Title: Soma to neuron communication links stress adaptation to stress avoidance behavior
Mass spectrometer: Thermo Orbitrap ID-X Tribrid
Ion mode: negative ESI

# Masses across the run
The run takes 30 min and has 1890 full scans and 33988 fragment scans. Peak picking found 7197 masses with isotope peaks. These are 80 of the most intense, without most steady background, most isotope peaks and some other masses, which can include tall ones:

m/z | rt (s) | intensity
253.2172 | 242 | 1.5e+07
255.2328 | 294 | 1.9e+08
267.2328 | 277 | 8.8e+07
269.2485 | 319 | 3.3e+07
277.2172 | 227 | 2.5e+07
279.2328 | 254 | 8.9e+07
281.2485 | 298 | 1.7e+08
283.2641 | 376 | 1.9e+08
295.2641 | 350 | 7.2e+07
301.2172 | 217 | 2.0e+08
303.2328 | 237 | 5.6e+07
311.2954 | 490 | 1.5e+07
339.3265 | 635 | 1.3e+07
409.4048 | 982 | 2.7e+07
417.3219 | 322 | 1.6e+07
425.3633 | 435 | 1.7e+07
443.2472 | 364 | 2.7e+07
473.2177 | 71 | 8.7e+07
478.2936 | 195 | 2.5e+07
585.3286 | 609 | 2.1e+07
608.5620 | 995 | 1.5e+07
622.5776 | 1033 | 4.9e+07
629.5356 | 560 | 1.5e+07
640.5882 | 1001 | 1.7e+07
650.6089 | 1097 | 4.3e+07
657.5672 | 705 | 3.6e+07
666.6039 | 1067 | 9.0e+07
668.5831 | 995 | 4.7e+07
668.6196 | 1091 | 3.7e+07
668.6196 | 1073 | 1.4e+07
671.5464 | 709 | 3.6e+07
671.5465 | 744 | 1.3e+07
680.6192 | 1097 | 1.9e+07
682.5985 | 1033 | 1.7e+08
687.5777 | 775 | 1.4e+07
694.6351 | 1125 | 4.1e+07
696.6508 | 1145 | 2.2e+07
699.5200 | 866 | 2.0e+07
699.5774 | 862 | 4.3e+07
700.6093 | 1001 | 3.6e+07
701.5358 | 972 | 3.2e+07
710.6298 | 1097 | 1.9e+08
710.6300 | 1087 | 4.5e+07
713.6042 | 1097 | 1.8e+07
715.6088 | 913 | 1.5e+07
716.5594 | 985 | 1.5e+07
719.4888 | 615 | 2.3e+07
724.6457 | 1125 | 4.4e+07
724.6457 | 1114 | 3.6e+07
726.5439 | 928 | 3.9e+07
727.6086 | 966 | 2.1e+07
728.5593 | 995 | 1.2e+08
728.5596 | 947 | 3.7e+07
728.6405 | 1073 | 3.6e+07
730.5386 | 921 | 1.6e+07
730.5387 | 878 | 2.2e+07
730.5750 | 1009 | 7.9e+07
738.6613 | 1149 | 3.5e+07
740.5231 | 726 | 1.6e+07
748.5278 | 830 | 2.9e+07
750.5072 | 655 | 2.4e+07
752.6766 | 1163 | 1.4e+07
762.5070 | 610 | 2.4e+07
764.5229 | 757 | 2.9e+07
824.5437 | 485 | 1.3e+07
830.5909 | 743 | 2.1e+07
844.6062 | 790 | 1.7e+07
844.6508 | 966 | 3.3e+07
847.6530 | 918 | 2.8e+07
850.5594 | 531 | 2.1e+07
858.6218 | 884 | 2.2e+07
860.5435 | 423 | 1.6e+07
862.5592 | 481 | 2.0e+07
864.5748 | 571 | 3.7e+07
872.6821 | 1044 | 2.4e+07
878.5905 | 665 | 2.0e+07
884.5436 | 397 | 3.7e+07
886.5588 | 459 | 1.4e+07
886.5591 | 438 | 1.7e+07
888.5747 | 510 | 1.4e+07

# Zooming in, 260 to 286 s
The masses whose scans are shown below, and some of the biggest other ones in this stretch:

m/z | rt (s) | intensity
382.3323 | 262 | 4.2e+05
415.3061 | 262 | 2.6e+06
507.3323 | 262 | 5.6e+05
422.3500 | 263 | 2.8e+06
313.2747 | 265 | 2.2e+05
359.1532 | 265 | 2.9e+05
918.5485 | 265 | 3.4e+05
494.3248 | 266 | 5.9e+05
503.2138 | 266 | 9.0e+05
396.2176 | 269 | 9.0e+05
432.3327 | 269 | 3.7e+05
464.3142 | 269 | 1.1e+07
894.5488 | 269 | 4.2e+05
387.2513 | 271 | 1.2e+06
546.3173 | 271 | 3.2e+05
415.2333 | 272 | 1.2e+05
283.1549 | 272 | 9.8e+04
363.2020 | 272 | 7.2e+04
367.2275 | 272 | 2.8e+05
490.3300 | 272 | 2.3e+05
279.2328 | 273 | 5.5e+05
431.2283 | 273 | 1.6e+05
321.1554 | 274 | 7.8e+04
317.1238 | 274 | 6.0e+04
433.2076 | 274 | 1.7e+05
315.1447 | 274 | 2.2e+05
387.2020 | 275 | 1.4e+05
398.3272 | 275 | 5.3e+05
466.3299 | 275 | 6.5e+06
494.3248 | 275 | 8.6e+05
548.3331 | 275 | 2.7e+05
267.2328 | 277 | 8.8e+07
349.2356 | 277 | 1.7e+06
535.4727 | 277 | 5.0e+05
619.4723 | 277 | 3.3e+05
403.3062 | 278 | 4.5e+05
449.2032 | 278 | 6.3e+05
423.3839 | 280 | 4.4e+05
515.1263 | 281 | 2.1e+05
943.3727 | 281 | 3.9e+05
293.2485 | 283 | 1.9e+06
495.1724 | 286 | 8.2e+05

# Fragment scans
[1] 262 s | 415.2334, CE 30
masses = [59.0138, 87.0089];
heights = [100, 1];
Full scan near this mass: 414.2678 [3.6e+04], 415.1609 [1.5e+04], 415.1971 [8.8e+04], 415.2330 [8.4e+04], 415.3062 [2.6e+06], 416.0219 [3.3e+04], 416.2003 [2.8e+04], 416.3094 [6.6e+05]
The ion is C21H35O8-.
Fragment ions:
59.0138: C2H3O2-

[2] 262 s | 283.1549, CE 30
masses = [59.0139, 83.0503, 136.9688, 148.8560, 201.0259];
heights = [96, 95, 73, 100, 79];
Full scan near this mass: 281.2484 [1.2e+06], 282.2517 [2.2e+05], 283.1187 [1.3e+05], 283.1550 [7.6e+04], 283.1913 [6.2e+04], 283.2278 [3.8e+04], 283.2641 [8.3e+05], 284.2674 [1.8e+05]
Best ion formula, uncertain: C15H23O5-. The spectrum may be mixed.

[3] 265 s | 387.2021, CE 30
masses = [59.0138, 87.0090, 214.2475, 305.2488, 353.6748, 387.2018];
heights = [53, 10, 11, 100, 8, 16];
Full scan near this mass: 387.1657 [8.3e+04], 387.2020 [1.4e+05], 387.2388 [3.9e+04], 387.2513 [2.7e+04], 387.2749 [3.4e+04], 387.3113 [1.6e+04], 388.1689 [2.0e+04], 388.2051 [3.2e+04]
Best ion formula, uncertain: C19H31O8-. A better scan would help confirm this. Some main peaks are unassigned, so the spectrum may be mixed. The spectrum may be mixed.

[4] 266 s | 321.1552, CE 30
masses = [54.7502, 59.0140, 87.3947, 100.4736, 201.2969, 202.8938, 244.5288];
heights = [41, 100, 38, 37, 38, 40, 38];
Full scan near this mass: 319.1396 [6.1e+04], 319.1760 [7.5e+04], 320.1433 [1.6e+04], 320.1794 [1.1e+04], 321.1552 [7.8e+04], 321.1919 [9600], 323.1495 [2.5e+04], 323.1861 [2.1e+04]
Best ion formula, uncertain: C14H25O8-. A better scan would help confirm this. Some main peaks are unassigned, so the spectrum may be mixed.

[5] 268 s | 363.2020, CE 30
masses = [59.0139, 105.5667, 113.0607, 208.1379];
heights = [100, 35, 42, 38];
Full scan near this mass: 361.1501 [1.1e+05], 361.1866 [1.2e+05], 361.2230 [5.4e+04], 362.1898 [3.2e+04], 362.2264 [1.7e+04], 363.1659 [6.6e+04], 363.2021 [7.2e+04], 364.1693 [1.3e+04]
Best ion formula, uncertain: C17H31O8-.
Fragment ions:
113.0607: C6H9O2-
59.0139: C2H3O2-

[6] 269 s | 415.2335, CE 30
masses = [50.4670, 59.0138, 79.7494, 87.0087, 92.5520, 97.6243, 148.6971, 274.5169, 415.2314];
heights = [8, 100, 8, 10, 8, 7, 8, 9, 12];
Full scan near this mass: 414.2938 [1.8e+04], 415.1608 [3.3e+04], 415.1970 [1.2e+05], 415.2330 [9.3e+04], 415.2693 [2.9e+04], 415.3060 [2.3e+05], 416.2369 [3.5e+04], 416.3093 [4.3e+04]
The ion is C21H35O8-. The spectrum may be mixed.
Fragment ions:
415.2314: C21H35O8- precursor
87.0087: C3H3O3-
59.0138: C2H3O2-

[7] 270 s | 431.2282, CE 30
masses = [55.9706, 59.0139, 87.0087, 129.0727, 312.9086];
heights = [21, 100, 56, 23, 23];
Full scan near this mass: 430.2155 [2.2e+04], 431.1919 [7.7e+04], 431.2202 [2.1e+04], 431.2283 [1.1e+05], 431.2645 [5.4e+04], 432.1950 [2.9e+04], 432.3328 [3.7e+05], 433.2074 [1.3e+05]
Best ion formula, uncertain: C21H35O9-. The spectrum may be mixed.
Fragment ions:
87.0087: C3H3O3-
59.0139: C2H3O2-

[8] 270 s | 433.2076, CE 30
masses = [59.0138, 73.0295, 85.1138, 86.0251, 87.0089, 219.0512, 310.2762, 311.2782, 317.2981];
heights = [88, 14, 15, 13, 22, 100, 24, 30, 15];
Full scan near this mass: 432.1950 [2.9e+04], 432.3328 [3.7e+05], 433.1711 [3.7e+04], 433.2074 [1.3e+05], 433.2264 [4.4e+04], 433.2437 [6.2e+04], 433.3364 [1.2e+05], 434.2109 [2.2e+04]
The ion is C20H33O10-. A better scan would help confirm this. The spectrum may be mixed.
Fragment ions:
219.0512: C8H11O7-
87.0089: C3H3O3-
73.0295: C3H5O2-
59.0138: C2H3O2-

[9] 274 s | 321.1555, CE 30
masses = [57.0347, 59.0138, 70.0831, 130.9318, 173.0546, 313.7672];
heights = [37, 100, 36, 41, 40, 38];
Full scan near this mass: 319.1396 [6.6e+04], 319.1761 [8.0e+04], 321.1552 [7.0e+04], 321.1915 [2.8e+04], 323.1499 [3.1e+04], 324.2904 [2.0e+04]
Best ion formula, uncertain: C14H25O8-. A better scan would help confirm this. Some main peaks are unassigned, so the spectrum may be mixed.

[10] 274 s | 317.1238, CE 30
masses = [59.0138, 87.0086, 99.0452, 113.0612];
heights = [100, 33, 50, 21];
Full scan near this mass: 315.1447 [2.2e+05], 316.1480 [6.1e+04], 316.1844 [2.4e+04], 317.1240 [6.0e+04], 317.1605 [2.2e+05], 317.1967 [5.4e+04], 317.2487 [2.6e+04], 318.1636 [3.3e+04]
Best ion formula, uncertain: C14H21O8-. The spectrum may be mixed.
Fragment ions:
113.0612: C6H9O2-
99.0452: C5H7O2-
87.0086: C3H3O3-
59.0138: C2H3O2-

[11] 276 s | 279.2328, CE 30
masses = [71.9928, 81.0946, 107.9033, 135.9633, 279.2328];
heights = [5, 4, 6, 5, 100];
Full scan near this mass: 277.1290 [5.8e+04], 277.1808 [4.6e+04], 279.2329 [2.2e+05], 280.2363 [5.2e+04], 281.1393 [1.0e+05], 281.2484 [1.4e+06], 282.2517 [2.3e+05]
Best ion formula, uncertain: C18H31O2-. A better scan would help confirm this.

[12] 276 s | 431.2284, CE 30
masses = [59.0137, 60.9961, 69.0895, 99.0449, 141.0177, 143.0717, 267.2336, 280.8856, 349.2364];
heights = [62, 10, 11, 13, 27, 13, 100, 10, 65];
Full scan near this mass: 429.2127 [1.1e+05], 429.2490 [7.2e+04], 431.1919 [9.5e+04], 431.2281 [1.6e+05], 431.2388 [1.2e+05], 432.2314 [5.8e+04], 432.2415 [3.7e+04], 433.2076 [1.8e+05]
Best ion formula, uncertain: C21H35O9-. A better scan would help confirm this. The spectrum may be mixed.
Fragment ions:
267.2336: C17H31O2- loss of C4H4O7
143.0717: C7H11O3-
99.0449: C5H7O2-
59.0137: C2H3O2-

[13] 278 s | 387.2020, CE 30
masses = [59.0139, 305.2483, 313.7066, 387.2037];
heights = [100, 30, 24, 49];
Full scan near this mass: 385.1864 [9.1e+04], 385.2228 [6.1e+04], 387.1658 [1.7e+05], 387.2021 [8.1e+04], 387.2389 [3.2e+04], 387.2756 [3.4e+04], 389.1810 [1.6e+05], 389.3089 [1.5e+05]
Best ion formula, uncertain: C19H31O8-. The spectrum may be mixed.
Fragment ions:
387.2037: C19H31O8- precursor
59.0139: C2H3O2-

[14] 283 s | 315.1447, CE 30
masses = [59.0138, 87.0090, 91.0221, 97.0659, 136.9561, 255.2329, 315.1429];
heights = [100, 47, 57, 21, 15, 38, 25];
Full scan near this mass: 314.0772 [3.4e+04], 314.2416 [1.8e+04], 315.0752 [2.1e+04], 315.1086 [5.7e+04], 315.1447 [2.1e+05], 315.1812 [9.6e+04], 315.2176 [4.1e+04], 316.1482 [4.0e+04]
The ion is C15H23O7-. Another ion of the same compound would help confirm this.
Fragment ions:
315.1429: C15H23O7- precursor
97.0659: C6H9O-
87.0090: C3H3O3-
59.0138: C2H3O2-

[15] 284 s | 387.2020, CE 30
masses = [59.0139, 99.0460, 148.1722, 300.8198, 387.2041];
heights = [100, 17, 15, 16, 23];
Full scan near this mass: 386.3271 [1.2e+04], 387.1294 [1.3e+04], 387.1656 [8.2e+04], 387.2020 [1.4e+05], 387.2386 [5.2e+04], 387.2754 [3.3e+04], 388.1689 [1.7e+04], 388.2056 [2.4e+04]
The ion is C19H31O8-.
Fragment ions:
387.2041: C19H31O8- precursor
99.0460: C5H7O2-
59.0139: C2H3O2-

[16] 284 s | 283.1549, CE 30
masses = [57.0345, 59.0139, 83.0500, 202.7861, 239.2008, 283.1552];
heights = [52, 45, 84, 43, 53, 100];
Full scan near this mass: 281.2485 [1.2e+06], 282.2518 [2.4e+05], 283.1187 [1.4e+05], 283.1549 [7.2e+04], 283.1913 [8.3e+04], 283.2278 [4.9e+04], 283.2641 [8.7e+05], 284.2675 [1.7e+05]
The ion is C15H23O5-.
Ranked candidates for C15H24O5 [M-H]-:
Dihydroartemisinin, CC1CCC2C(C)C(O)OC3OC4(C)CCC1C32OO4, p=14%
none of these, p=86%
Fragment ions:
283.1552: C15H23O5- precursor
83.0500: C5H7O-
59.0139: C2H3O2-
57.0345: C3H5O-

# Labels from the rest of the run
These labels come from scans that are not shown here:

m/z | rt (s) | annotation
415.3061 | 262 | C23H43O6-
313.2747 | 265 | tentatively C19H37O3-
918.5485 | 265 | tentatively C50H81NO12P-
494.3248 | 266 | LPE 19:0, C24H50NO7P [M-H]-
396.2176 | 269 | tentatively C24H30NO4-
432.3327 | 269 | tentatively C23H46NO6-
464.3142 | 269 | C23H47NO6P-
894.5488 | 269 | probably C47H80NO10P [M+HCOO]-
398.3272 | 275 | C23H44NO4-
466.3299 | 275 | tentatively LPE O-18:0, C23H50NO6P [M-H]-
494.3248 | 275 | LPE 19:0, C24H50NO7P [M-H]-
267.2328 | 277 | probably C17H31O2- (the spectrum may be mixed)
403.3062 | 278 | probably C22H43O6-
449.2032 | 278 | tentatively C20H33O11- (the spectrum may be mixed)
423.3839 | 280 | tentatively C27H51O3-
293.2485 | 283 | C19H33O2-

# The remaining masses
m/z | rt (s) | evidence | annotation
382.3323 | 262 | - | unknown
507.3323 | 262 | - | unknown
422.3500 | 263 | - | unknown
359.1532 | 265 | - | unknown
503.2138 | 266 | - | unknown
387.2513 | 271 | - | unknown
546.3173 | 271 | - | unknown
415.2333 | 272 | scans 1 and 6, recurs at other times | C21H35O8- (perhaps background, or a peak's tail)
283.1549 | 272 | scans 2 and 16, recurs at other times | tentatively C15H23O5- (the spectrum may be mixed) (perhaps background, or a peak's tail)
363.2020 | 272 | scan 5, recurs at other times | tentatively C17H31O8- (perhaps background, or a peak's tail)
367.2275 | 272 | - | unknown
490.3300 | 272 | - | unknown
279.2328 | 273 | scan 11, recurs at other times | tentatively C18H31O2- (perhaps background, or a peak's tail)
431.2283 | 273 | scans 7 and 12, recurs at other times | tentatively C21H35O9- (the spectrum may be mixed) (perhaps background, or a peak's tail)
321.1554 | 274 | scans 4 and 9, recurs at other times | tentatively C14H25O8- (the spectrum may be mixed) (perhaps background, or a peak's tail)
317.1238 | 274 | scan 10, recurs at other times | tentatively C14H21O8- (the spectrum may be mixed) (perhaps background, or a peak's tail)
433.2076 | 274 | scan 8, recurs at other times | probably C20H33O10- (the spectrum may be mixed) (perhaps background, or a peak's tail)
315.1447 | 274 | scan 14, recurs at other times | probably C15H23O7- (perhaps background, or a peak's tail)
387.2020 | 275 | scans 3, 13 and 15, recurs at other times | tentatively C19H31O8- (the spectrum may be mixed) (perhaps background, or a peak's tail)
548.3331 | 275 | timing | probably [M-H+CH3COONa]- of the molecule that gives 466.3299 (tentatively LPE O-18:0)
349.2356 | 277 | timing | probably [M-H+CH3COONa]- of the molecule that gives 267.2328 (C17H32O2)
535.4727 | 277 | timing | probably [2M-H]- of the molecule that gives 267.2328 (C17H32O2)
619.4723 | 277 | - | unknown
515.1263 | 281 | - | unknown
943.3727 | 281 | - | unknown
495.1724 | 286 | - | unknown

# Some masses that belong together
- At 275 s, 2 masses probably come from one molecule, tentatively LPE O-18:0 (C23H50NO6P): 466.3299 [M-H]- and 548.3331 [M-H+CH3COONa]-.
- At 277 s, 3 masses probably come from one molecule, C17H32O2: 267.2328 [M-H]-, 349.2356 [M-H+CH3COONa]- and 535.4727 [2M-H]-.